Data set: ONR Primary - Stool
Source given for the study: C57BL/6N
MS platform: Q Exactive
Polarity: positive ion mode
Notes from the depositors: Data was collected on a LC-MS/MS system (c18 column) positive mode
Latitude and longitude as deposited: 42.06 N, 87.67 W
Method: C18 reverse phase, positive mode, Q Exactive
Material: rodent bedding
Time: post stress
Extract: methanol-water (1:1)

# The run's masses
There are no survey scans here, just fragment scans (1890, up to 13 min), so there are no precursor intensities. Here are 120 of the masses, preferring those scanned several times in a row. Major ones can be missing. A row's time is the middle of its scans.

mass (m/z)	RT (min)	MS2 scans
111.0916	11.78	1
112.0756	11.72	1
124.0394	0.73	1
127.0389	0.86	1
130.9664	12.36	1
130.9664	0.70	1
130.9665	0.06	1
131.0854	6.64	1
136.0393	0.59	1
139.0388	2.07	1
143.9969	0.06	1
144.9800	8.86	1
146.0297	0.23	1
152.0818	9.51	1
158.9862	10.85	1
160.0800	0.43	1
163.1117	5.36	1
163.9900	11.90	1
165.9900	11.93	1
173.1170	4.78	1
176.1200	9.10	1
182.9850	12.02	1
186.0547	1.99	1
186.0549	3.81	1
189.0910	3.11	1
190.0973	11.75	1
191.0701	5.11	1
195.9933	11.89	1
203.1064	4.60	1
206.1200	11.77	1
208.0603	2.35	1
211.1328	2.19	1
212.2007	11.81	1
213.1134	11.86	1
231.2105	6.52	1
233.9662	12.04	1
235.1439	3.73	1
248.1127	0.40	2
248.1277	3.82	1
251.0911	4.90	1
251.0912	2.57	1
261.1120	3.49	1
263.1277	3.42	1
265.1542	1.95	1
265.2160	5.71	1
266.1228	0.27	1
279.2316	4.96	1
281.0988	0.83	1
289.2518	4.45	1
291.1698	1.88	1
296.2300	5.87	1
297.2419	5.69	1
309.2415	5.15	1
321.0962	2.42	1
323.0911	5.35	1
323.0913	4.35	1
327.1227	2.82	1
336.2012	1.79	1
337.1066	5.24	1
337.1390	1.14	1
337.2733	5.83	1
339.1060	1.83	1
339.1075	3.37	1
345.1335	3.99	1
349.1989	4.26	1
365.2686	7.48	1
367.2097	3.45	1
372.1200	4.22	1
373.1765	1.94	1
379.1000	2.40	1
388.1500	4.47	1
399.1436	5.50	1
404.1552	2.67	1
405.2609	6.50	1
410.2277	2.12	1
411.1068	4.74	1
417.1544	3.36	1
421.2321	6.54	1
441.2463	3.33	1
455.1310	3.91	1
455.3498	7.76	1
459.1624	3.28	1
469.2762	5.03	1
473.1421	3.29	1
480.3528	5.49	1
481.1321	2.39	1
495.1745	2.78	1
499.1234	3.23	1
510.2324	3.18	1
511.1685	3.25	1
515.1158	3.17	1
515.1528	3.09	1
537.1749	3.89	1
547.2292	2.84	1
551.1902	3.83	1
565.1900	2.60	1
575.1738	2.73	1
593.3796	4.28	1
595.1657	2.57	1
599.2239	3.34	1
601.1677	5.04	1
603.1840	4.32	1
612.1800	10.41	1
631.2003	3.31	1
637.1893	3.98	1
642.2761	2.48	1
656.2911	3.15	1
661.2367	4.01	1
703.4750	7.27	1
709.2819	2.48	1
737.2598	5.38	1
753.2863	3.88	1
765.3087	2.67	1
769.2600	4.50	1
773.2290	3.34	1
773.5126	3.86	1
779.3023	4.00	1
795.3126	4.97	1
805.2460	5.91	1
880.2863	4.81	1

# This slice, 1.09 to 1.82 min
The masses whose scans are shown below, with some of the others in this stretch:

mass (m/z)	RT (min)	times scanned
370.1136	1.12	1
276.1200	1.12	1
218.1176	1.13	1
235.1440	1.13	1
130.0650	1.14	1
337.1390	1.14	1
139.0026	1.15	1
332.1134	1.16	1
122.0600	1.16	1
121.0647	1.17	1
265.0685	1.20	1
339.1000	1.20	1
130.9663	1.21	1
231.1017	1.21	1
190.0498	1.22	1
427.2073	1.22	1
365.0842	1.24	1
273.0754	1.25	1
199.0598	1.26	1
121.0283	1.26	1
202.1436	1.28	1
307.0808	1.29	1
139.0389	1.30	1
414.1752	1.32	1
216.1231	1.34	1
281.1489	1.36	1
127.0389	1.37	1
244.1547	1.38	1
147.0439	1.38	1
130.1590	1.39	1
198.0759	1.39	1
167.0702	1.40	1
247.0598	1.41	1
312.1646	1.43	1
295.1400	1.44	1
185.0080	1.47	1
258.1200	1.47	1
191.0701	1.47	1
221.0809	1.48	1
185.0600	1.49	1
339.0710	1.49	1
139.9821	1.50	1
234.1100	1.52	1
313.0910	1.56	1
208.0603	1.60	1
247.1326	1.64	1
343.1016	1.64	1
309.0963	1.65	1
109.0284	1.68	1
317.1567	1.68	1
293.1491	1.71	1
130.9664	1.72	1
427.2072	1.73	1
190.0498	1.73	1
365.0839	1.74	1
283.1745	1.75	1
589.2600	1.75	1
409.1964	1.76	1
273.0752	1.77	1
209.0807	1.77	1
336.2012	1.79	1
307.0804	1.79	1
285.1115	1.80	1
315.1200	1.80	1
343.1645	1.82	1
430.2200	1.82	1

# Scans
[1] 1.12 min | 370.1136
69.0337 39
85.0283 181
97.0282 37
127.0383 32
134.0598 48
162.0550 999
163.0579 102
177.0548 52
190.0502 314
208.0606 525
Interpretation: Ion C16H20NO9+, likely [M+H]+ of C16H19NO9; structure open. (p = 0.99).
Chance of each structure for C16H19NO9 [M+H]+:
7-hydroxy-2-oxindole-3-acetic acid beta-glucoside, O=C(O)CC1C(=O)Nc2c(OC3OC(CO)C(O)C(O)C3O)cccc21: 0.15
none of these: 0.85
Fragment ions:
m/z 85.0283 C4H5O2+
m/z 134.0598 C8H8NO+
m/z 162.0550 C9H8NO2+
m/z 177.0548 C10H9O3+ loss of C6H11NO6
m/z 190.0502 C10H8NO3+ loss of C6H12O6
m/z 208.0606 C10H10NO4+ loss of C6H10O5

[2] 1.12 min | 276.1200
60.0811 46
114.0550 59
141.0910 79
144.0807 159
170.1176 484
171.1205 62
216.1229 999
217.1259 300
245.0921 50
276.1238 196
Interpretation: Ion C13H19NNaO4+, likely [M+Na]+ of C13H19NO4; structure open. This ion alone may not settle the call. (p = 0.74).
Fragment ions:
m/z 60.0811 C3H10N+
m/z 114.0550 C5H8NO2+ loss of C8H11NaO2
m/z 141.0910 C8H13O2+ loss of C5H6NNaO2
m/z 144.0807 C10H10N+
m/z 170.1176 C9H16NO2+ loss of C4H3NaO2
m/z 216.1229 C10H18NO4+ loss of C3HNa
m/z 276.1238 C13H19NNaO4+ precursor

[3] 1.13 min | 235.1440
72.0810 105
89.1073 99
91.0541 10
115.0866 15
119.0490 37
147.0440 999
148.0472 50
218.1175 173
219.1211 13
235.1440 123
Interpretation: Tentative: Coumaroyl putrescin (C13H18N2O2, [M+H]+), c1cc(O)ccc1C=CC(=O)NCCCCN, or a close isomer. Belongs to Cinnamic acids and derivatives.
Fragment ions:
m/z 89.1073 C4H13N2+ loss of C9H6O2
m/z 91.0541 C7H7+ loss of C6H12N2O2
m/z 119.0490 C8H7O+ loss of C5H12N2O
m/z 147.0440 C9H7O2+ loss of C4H12N2
m/z 218.1175 C13H16NO2+ loss of NH3
m/z 235.1440 C13H19N2O2+ precursor

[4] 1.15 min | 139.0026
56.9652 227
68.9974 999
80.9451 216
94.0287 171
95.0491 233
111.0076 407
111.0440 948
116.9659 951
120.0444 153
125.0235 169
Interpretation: Tentative composition C6H3O4+. This spectrum alone may not be enough to confirm it. Some main peaks are unassigned, so the spectrum may be mixed.

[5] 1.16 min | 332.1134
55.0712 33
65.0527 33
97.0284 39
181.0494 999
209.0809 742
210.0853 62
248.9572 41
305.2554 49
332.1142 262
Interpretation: Candidate ion formulas, none certain: C17H18NO6+ 0.41. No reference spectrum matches.

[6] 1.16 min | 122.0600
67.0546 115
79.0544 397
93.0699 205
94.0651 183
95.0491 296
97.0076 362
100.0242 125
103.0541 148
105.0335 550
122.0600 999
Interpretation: Tentatively Benzamide, NC(=O)c1ccccc1 or a related isomer (C7H7NO, [M+H]+). (p = 0.52).
Chance of each structure for C7H7NO [M+H]+:
Benzamide, NC(=O)c1ccccc1: 0.45
4-azatricyclo[3.3.0.02,8]oct-6-en-3-one, O=C1NC2C=CC3C1C23: 0.07
none of these: 0.48
Fragment ions:
m/z 67.0546 C5H7+ loss of C2HNO
m/z 79.0544 C6H7+ loss of HNCO
m/z 94.0651 C6H8N+ loss of CO
m/z 95.0491 C6H7O+ loss of HCN
m/z 105.0335 C7H5O+ loss of NH3
m/z 122.0600 C7H8NO+ precursor

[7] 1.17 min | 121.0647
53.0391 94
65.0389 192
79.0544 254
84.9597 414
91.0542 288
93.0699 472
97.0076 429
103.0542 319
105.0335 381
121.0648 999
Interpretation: The ion is C8H9O+. (p = 1.00).
Fragment ions:
m/z 53.0391 C4H5+ loss of C4H4O
m/z 65.0389 C5H5+ loss of C3H4O
m/z 79.0544 C6H7+ loss of C2H2O
m/z 91.0542 C7H7+ loss of CH2O
m/z 93.0699 C7H9+ loss of CO
m/z 103.0542 C8H7+ loss of H2O
m/z 105.0335 C7H5O+ loss of CH4
m/z 121.0648 C8H9O+ precursor

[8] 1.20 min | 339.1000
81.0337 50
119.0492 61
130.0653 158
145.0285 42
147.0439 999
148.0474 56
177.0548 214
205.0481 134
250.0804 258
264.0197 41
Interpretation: Small ions: 130.0653 C9H8N+, 81.0337 C5H5O+. No formula scored well. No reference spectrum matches.

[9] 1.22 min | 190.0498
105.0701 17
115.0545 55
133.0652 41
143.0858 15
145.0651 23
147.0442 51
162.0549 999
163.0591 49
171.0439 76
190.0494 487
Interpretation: Ion C10H8NO3+, likely [M+H]+ of C10H7NO3; structure open. (p = 0.96).
Chance of each structure for C10H7NO3 [M+H]+:
Kynurenic acid, O=C(O)c1cc(=O)c2ccccc2[nH]1: 0.34
8-hydroxy-2-quinolinecarboxylic acid, O=C(O)c1ccc2cccc(O)c2n1: 0.07
none of these: 0.59
Fragment ions:
m/z 115.0545 C9H7+ loss of CHNO3
m/z 147.0442 C9H7O2+ loss of HNCO
m/z 162.0549 C9H8NO2+ loss of CO
m/z 190.0494 C10H8NO3+ precursor

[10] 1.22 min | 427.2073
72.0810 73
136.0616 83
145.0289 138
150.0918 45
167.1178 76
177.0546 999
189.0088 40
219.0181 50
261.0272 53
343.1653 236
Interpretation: Ion C20H31N2O8+, likely [M+H]+ of C20H30N2O8; structure open. (p = 0.94). Likely class: Cinnamic acids and derivatives.
Chance of each structure for C20H30N2O8 [M+H]+:
COc1cc(C=CC(=O)NCCCCNCC(=O)C(O)C(O)C(O)CO)ccc1O (in silico): 0.22
none of these: 0.78
Fragment ions:
m/z 72.0810 C4H10N+
m/z 145.0289 C9H5O2+
m/z 150.0918 C9H12NO+
m/z 167.1178 C9H15N2O+
m/z 177.0546 C10H9O3+
m/z 343.1653 C19H23N2O4+

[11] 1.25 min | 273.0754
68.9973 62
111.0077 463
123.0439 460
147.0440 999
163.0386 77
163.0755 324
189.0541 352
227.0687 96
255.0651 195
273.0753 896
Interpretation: The ion is C15H13O5+. (p = 1.00).
Fragment ions:
m/z 68.9973 C3HO2+
m/z 111.0077 C5H3O3+ loss of C10H10O2
m/z 123.0439 C7H7O2+ loss of C8H6O3
m/z 147.0440 C9H7O2+ loss of C6H6O3
m/z 163.0386 C9H7O3+ loss of C6H6O2
m/z 189.0541 C11H9O3+ loss of C4H4O2
m/z 255.0651 C15H11O4+ loss of H2O
m/z 273.0753 C15H13O5+ precursor

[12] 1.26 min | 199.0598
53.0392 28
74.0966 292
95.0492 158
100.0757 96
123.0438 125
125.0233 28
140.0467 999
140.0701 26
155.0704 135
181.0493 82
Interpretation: [M+H]+, C9H10O5, c1(OC)cc(C(=O)O)cc(OC)c1O, Syringic acid [level 2]. Compound class: Benzenoids > Benzene and substituted derivatives.
Fragment ions:
m/z 53.0392 C4H5+ loss of C5H6O5
m/z 95.0492 C6H7O+ loss of C3H4O4
m/z 123.0438 C7H7O2+ loss of C2H4O3
m/z 125.0233 C6H5O3+ loss of C3H6O2
m/z 140.0467 C7H8O3+•
m/z 155.0704 C8H11O3+ loss of CO2
m/z 181.0493 C9H9O4+ loss of H2O

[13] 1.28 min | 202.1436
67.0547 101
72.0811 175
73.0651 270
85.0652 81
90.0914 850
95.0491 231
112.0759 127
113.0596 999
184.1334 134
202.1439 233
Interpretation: Ion C10H20NO3+, likely [M+H]+ of C10H19NO3; structure open. (p = 0.98).
Chance of each structure for C10H19NO3 [M+H]+:
CC(=CC(=O)NCCCCO)CCO (in silico): 0.19
none of these: 0.81
Fragment ions:
m/z 67.0547 C5H7+ loss of C5H13NO3
m/z 72.0811 C4H10N+ loss of C6H10O3
m/z 73.0651 C4H9O+ loss of C6H11NO2
m/z 85.0652 C5H9O+ loss of C5H11NO2
m/z 90.0914 C4H12NO+ loss of C6H8O2
m/z 95.0491 C6H7O+
m/z 112.0759 C6H10NO+ loss of C4H10O2
m/z 113.0596 C6H9O2+ loss of C4H11NO
m/z 184.1334 C10H18NO2+ loss of H2O
m/z 202.1439 C10H20NO3+ precursor

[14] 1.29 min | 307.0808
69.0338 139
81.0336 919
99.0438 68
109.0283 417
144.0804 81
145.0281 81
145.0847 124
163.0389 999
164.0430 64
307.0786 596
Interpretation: Small ions: 144.0804 C10H10N+, 109.0283 C6H5O2+, 99.0438 C5H7O2+, 81.0336 C5H5O+, 69.0338 C4H5O+. No formula scored well. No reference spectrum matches. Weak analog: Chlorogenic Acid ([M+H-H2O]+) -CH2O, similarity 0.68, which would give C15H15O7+.

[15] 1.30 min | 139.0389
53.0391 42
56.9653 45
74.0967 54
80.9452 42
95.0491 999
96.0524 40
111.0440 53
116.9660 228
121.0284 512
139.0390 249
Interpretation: Ion C7H7O3+, likely [M+H]+ of C7H6O3; structure open. (p = 1.00). Likely class: Benzene and substituted derivatives.
Chance of each structure for C7H6O3 [M+H]+:
4-Hydroxybenzoic acid, O=C(O)c1ccc(O)cc1: 0.27
3-oxocyclohexa-1,4-diene-1-carboxylic acid, O=C1C=CCC(C(=O)O)=C1: 0.20
none of these: 0.53
Fragment ions:
m/z 53.0391 C4H5+ loss of C3H2O3
m/z 95.0491 C6H7O+ loss of CO2
m/z 111.0440 C6H7O2+ loss of CO
m/z 121.0284 C7H5O2+ loss of H2O
m/z 139.0390 C7H7O3+ precursor

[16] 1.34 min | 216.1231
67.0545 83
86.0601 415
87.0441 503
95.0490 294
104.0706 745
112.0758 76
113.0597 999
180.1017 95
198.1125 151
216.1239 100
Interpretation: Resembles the [M+H]+ spectrum of Hopantenic acid (CC(C)(CO)C(O)C(=O)NCCCC(=O)O, m/z 234.1336); the precursor differs by -H2O. That gives C10H18NO4+. Treat the relationship as a lead only.
Fragment ions:
m/z 67.0545 C5H7+ loss of C5H11NO4
m/z 86.0601 C4H8NO+ loss of C6H10O3
m/z 87.0441 C4H7O2+ loss of C6H11NO2
m/z 95.0490 C6H7O+ loss of C4H11NO3
m/z 104.0706 C4H10NO2+ loss of C6H8O2
m/z 112.0758 C6H10NO+ loss of C4H8O3
m/z 113.0597 C6H9O2+ loss of C4H9NO2
m/z 180.1017 C10H14NO2+ loss of 2 H2O
m/z 198.1125 C10H16NO3+ loss of H2O
m/z 216.1239 C10H18NO4+ precursor

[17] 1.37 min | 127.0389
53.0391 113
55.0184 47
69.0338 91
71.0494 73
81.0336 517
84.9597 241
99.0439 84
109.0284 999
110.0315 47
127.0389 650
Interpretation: The ion is C6H7O3+. (p = 1.00).
Fragment ions:
m/z 53.0391 C4H5+ loss of C2H2O3
m/z 55.0184 C3H3O+ loss of C3H4O2
m/z 69.0338 C4H5O+ loss of C2H2O2
m/z 71.0494 C4H7O+ loss of C2O2
m/z 81.0336 C5H5O+ loss of CH2O2
m/z 99.0439 C5H7O2+ loss of CO
m/z 109.0284 C6H5O2+ loss of H2O
m/z 127.0389 C6H7O3+ precursor

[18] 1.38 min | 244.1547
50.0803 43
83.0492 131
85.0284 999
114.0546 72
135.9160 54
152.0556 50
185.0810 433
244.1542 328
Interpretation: The ion is C12H22NO4+. (p = 1.00). Likely class: Fatty Acyls.
Fragment ions:
m/z 83.0492 C5H7O+ loss of C7H15NO3
m/z 85.0284 C4H5O2+ loss of C8H17NO2
m/z 114.0546 C5H8NO2+ loss of C7H14O2
m/z 185.0810 C9H13O4+ loss of C3H9N
m/z 244.1542 C12H22NO4+ precursor

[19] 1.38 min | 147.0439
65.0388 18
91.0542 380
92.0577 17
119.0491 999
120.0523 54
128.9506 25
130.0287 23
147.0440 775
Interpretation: The ion is C9H7O2+. (p = 1.00).
Fragment ions:
m/z 91.0542 C7H7+ loss of C2O2
m/z 119.0491 C8H7O+ loss of CO
m/z 147.0440 C9H7O2+ precursor

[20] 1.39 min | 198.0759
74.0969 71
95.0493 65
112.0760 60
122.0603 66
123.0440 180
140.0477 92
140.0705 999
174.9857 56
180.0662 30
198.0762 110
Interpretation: Ion C9H12NO4+, likely [M+H]+ of C9H11NO4; structure open. (p = 0.96).
Chance of each structure for C9H11NO4 [M+H]+:
2-hydroxy-N-(2-hydroxy-4-methoxyphenyl)acetamide, COc1ccc(NC(=O)CO)c(O)c1: 0.16
COc1ccc(O)c(NC(=O)CO)c1 (in silico): 0.03
none of these: 0.81
Fragment ions:
m/z 95.0493 C6H7O+ loss of C3H5NO3
m/z 112.0760 C6H10NO+ loss of C3H2O3
m/z 122.0603 C7H8NO+ loss of C2H4O3
m/z 123.0440 C7H7O2+ loss of C2H5NO2
m/z 140.0705 C7H10NO2+ loss of C2H2O2
m/z 198.0762 C9H12NO4+ precursor

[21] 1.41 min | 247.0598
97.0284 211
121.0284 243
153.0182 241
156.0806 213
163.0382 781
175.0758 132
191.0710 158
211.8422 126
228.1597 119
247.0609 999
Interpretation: The ion is C13H11O5+. (p = 0.96).
Chance of each structure for C13H10O5 [M+H]+:
2-(furan-3-yl)-5,7-dihydroxy-2,3-dihydrochromen-4-one, O=C1CC(c2ccoc2)Oc2cc(O)cc(O)c21: 0.11
none of these: 0.89
Fragment ions:
m/z 97.0284 C5H5O2+ loss of C8H6O3
m/z 121.0284 C7H5O2+ loss of C6H6O3
m/z 153.0182 C7H5O4+ loss of C6H6O
m/z 163.0382 C9H7O3+ loss of C4H4O2
m/z 175.0758 C11H11O2+ loss of C2O3
m/z 191.0710 C11H11O3+ loss of C2O2
m/z 247.0609 C13H11O5+ precursor

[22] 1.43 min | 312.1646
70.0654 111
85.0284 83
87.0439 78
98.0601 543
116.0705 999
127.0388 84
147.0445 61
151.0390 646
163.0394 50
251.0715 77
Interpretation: Tentative composition C12H26NO8+. This ion alone may not settle the call. (p = 0.75).
Fragment ions:
m/z 85.0284 C4H5O2+
m/z 87.0439 C4H7O2+
m/z 127.0388 C6H7O3+
m/z 147.0445 C9H7O2+
m/z 151.0390 C8H7O3+
m/z 163.0394 C9H7O3+

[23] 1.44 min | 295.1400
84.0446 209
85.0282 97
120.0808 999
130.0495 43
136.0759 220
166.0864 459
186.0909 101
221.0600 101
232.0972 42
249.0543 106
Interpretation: Small ions: 166.0864 C9H12NO2+, 136.0759 C8H10NO+, 120.0808 C8H10N+, 85.0282 C4H5O2+, 84.0446 C4H6NO+. Candidate ion formulas, none certain: C13H19N4O4+ 0.42. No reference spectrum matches.

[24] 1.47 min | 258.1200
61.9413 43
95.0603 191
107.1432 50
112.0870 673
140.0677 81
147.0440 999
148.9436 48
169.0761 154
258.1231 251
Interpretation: Small ions: 112.0870 C5H10N3+, 95.0603 C5H7N2+. No formula scored well. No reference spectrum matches.

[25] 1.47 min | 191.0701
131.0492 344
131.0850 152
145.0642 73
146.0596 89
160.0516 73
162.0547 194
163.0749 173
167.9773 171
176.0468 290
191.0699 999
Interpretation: The ion is C11H11O3+. (p = 0.93).
Chance of each structure:
Sinapaldehyde, COc1cc(C=CC=O)cc(OC)c1O as [M+H-H2O]+: 0.15
7-hydroxy-6-methoxy-1H-naphthalen-2-one, COc1cc2c(cc1O)CC(=O)C=C2 as [M+H]+: 0.08
none of these: 0.77
Fragment ions:
m/z 131.0492 C9H7O+ loss of C2H4O2
m/z 145.0642 C10H9O+ loss of CH2O2
m/z 160.0516 C10H8O2+•
m/z 163.0749 C10H11O2+ loss of CO
m/z 176.0468 C10H8O3+•
m/z 191.0699 C11H11O3+ precursor

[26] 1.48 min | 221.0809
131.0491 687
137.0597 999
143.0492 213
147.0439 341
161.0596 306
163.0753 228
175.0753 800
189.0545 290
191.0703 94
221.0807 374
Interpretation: The ion is C12H13O4+. (p = 1.00).
Fragment ions:
m/z 131.0491 C9H7O+ loss of C3H6O3
m/z 137.0597 C8H9O2+ loss of C4H4O2
m/z 143.0492 C10H7O+ loss of C2H6O3
m/z 147.0439 C9H7O2+ loss of C3H6O2
m/z 161.0596 C10H9O2+ loss of C2H4O2
m/z 163.0753 C10H11O2+ loss of C2H2O2
m/z 175.0753 C11H11O2+ loss of CH2O2
m/z 189.0545 C11H9O3+ loss of CH4O
m/z 191.0703 C11H11O3+ loss of CH2O
m/z 221.0807 C12H13O4+ precursor

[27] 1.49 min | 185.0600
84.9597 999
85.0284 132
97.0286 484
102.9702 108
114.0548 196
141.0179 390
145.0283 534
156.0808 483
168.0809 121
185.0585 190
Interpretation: No formula scored well. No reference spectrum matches.

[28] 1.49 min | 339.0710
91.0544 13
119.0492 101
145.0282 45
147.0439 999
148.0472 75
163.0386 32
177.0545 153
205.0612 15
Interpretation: The ion is C15H15O9+. (p = 0.96).
Fragment ions:
m/z 119.0492 C8H7O+
m/z 145.0282 C9H5O2+ loss of C6H10O7
m/z 147.0439 C9H7O2+ loss of C6H8O7
m/z 177.0545 C10H9O3+ loss of C5H6O6

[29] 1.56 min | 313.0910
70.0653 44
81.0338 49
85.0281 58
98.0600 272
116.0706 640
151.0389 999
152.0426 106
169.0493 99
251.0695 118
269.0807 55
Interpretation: Neutral losses: C6H10O5 to 151.0389. Small ions: 116.0706 C5H10NO2+, 98.0600 C5H8NO+, 85.0281 C4H5O2+. No formula scored well. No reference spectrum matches.

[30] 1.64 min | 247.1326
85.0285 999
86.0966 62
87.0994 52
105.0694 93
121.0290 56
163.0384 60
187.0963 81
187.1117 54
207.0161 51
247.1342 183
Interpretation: The ion is C15H19O3+. (p = 0.96).
Fragment ions:
m/z 85.0285 C4H5O2+ loss of C11H14O
m/z 105.0694 C8H9+ loss of C7H10O3
m/z 121.0290 C7H5O2+ loss of C8H14O
m/z 163.0384 C9H7O3+ loss of C6H12
m/z 187.1117 C13H15O+ loss of C2H4O2
m/z 247.1342 C15H19O3+ precursor

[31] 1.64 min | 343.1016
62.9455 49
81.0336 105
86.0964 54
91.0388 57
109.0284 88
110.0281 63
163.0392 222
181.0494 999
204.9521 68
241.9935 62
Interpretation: Tentatively COc1cc(C(=O)OCC2OC(O)C(O)C(O)C2O)cc(OC)c1O or a related isomer (C15H20O10, [M+H-H2O]+). (p = 0.60).
Fragment ions:
m/z 81.0336 C5H5O+
m/z 91.0388 C3H7O3+
m/z 109.0284 C6H5O2+
m/z 163.0392 C9H7O3+ loss of C6H12O6
m/z 181.0494 C9H9O4+ loss of C6H10O5

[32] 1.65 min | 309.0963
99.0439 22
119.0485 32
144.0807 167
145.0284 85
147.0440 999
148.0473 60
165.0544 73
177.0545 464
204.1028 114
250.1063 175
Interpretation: The ion is C15H17O7+. (p = 1.00).
Fragment ions:
m/z 145.0284 C9H5O2+ loss of C6H12O5
m/z 147.0440 C9H7O2+ loss of C6H10O5
m/z 165.0544 C9H9O3+ loss of C6H8O4
m/z 177.0545 C10H9O3+ loss of C5H8O4

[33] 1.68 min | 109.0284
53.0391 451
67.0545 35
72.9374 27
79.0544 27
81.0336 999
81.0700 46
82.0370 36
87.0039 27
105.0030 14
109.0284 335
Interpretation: The ion is C6H5O2+. (p = 1.00).
Chance of each structure:
1,4-benzoquinone, O=C1C=CC(=O)C=C1 as [M+H]+: 0.27
5-Hydroxymethyl-2-furancarboxaldehyde, O=Cc1ccc(CO)o1 as [M+H-H2O]+: 0.10
1,2-Benzoquinone, O=C1C=CC=CC1=O as [M+H]+: 0.06
none of these: 0.57
Fragment ions:
m/z 53.0391 C4H5+ loss of C2O2
m/z 81.0336 C5H5O+ loss of CO
m/z 109.0284 C6H5O2+ precursor

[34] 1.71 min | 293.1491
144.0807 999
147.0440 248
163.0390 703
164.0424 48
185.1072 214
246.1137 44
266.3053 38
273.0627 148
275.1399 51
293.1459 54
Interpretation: Tentative composition C15H21N2O4+. (p = 0.63).
Fragment ions:
m/z 144.0807 C10H10N+ loss of C5H11NO4
m/z 147.0440 C9H7O2+ loss of C6H14N2O2
m/z 163.0390 C9H7O3+ loss of C6H14N2O
m/z 185.1072 C12H13N2+ loss of C3H8O4
m/z 275.1399 C15H19N2O3+ loss of H2O

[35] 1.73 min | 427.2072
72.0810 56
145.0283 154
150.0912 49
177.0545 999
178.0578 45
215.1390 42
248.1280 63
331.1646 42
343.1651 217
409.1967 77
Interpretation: Ion C20H31N2O8+, likely [M+H]+ of C20H30N2O8; structure open. (p = 0.93). Likely class: Cinnamic acids and derivatives.
Chance of each structure for C20H30N2O8 [M+H]+:
COc1cc(C=CC(=O)NCCCCNCC(=O)C(O)C(O)C(O)CO)ccc1O (in silico): 0.21
none of these: 0.79
Fragment ions:
m/z 72.0810 C4H10N+
m/z 145.0283 C9H5O2+
m/z 150.0912 C9H12NO+
m/z 177.0545 C10H9O3+
m/z 215.1390 C10H19N2O3+
m/z 248.1280 C14H18NO3+ loss of C6H13NO5
m/z 331.1646 C18H23N2O4+
m/z 343.1651 C19H23N2O4+
m/z 409.1967 C20H29N2O7+ loss of H2O

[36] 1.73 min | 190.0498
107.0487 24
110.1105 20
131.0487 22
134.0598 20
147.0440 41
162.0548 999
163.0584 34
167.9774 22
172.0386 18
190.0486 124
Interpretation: Ion C10H8NO3+, likely [M+H]+ of C10H7NO3; structure open. (p = 0.99).
Chance of each structure for C10H7NO3 [M+H]+:
Kynurenic acid, O=C(O)c1cc(=O)c2ccccc2[nH]1: 0.25
8-hydroxy-2-quinolinecarboxylic acid, O=C(O)c1ccc2cccc(O)c2n1: 0.07
none of these: 0.68
Fragment ions:
m/z 147.0440 C9H7O2+ loss of HNCO
m/z 162.0548 C9H8NO2+ loss of CO
m/z 190.0486 C10H8NO3+ precursor

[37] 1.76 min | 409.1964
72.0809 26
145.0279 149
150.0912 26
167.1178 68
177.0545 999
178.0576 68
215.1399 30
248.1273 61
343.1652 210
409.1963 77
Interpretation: Appears at about the same time as scan 35, and together they fit one molecule, C20H30N2O8, as [M+H]+ there and [M+H-H2O]+ here. So this ion is probably C20H29N2O7+.
Fragment ions:
m/z 145.0279 C9H5O2+
m/z 167.1178 C9H15N2O+
m/z 177.0545 C10H9O3+
m/z 248.1273 C14H18NO3+ loss of C6H11NO4
m/z 343.1652 C19H23N2O4+
m/z 409.1963 C20H29N2O7+ precursor

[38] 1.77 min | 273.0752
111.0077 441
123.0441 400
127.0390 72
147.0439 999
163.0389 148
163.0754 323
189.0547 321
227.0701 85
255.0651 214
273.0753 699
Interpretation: Tentative composition C15H13O5+. This ion alone may not settle the call. (p = 0.64).
Fragment ions:
m/z 111.0077 C5H3O3+ loss of C10H10O2
m/z 123.0441 C7H7O2+ loss of C8H6O3
m/z 127.0390 C6H7O3+ loss of C9H6O2
m/z 147.0439 C9H7O2+ loss of C6H6O3
m/z 163.0389 C9H7O3+ loss of C6H6O2
m/z 189.0547 C11H9O3+ loss of C4H4O2
m/z 227.0701 C14H11O3+ loss of CH2O2
m/z 255.0651 C15H11O4+ loss of H2O
m/z 273.0753 C15H13O5+ precursor

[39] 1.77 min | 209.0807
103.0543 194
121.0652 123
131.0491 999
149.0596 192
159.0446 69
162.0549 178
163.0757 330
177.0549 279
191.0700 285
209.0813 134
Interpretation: Ion C11H13O4+, likely [M+H]+ of C11H12O4; structure open. (p = 0.82).
Fragment ions:
m/z 103.0543 C8H7+ loss of C3H6O4
m/z 121.0652 C8H9O+ loss of C3H4O3
m/z 131.0491 C9H7O+ loss of C2H6O3
m/z 149.0596 C9H9O2+ loss of C2H4O2
m/z 159.0446 C10H7O2+
m/z 163.0757 C10H11O2+ loss of CH2O2
m/z 177.0549 C10H9O3+ loss of CH4O
m/z 191.0700 C11H11O3+ loss of H2O
m/z 209.0813 C11H13O4+ precursor

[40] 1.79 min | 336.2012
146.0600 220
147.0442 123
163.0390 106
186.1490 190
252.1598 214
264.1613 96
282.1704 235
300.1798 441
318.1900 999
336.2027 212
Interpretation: Ion C15H30NO7+, likely [M+H]+ of C15H29NO7; structure open. (p = 0.77).
Chance of each structure for C15H29NO7 [M+H]+:
O=C(O)CCCCCCCCNCC1OC(O)(CO)C(O)C1O: 0.07
O=C(O)CCCCCCCCNCC(=O)C(O)C(O)C(O)CO (in silico): 0.04
none of these: 0.89
Fragment ions:
m/z 146.0600 C9H8NO+
m/z 147.0442 C9H7O2+
m/z 163.0390 C9H7O3+
m/z 186.1490 C10H20NO2+ loss of C5H10O5
m/z 252.1598 C14H22NO3+
m/z 282.1704 C15H24NO4+ loss of 3 H2O
m/z 300.1798 C15H26NO5+ loss of 2 H2O
m/z 318.1900 C15H28NO6+ loss of H2O
m/z 336.2027 C15H30NO7+ precursor

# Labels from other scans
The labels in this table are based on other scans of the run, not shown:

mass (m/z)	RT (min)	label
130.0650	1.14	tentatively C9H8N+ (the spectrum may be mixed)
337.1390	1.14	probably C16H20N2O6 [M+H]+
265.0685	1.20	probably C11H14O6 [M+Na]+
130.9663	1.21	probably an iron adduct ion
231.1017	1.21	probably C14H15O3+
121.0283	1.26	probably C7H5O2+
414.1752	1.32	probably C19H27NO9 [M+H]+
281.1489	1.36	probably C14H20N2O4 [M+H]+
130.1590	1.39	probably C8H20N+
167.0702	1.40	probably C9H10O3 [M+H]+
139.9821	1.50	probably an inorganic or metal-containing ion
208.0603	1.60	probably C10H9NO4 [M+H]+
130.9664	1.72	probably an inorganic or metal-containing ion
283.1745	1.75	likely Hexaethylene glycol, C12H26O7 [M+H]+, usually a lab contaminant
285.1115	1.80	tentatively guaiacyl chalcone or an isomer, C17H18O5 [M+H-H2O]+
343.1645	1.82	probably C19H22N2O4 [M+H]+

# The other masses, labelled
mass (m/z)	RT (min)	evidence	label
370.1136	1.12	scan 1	probably C16H19NO9 [M+H]+
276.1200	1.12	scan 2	probably C13H19NO4 [M+Na]+
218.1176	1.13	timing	probably [M+H-NH3]+ of the molecule that gives 235.1440 (tentatively Coumaroyl putrescin or an isomer)
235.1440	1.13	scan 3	tentatively Coumaroyl putrescin or an isomer, C13H18N2O2 [M+H]+
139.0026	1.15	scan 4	tentatively C6H3O4+ (the spectrum may be mixed)
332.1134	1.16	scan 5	unassigned
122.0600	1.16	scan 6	tentatively Benzamide or an isomer, C7H7NO [M+H]+
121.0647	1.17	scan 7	C8H9O+
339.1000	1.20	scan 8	unassigned
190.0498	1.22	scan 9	probably C10H7NO3 [M+H]+
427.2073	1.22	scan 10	probably C20H30N2O8 [M+H]+
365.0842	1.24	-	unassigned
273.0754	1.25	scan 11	C15H13O5+
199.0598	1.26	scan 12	putatively Syringic acid, C9H10O5 [M+H]+
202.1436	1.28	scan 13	probably C10H19NO3 [M+H]+
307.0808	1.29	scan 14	unassigned
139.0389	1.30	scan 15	probably C7H6O3 [M+H]+
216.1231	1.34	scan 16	C10H18NO4+
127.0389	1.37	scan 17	C6H7O3+
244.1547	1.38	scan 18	C12H22NO4+
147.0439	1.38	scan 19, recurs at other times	C9H7O2+ (perhaps background, or a peak's tail)
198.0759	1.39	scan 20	probably C9H11NO4 [M+H]+
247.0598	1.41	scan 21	C13H11O5+
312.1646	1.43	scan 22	tentatively C12H26NO8+
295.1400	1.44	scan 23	unassigned
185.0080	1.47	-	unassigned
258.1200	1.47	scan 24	unassigned
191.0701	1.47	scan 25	C11H11O3+
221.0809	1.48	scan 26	C12H13O4+
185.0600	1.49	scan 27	unassigned
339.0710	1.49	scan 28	C15H15O9+
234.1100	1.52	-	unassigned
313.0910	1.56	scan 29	unassigned
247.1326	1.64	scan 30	C15H19O3+
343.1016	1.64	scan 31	tentatively COc1cc(C(=O)OCC2OC(O)C(O)C(O)C2O)cc(OC)c1O or an isomer, C15H20O10 [M+H-H2O]+
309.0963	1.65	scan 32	C15H17O7+
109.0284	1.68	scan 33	C6H5O2+
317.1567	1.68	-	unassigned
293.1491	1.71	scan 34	tentatively C15H21N2O4+
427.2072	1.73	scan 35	probably C20H30N2O8 [M+H]+
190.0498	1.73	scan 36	probably C10H7NO3 [M+H]+
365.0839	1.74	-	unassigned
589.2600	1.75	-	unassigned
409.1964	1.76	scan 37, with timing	probably [M+H-H2O]+ of the molecule that gives 427.2072 (C20H30N2O8)
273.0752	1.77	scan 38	tentatively C15H13O5+
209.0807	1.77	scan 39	probably C11H12O4 [M+H]+
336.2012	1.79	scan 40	probably C15H29NO7 [M+H]+
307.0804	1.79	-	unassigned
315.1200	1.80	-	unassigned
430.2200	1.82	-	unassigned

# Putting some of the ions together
- At 1.13 min, 2 masses probably come from one molecule, tentatively Coumaroyl putrescin or an isomer (C13H18N2O2): 235.1440 [M+H]+ and 218.1176 [M+H-NH3]+.
- At 1.73 min, 2 masses probably come from one molecule, C20H30N2O8: 427.2072 [M+H]+ and 409.1964 [M+H-H2O]+.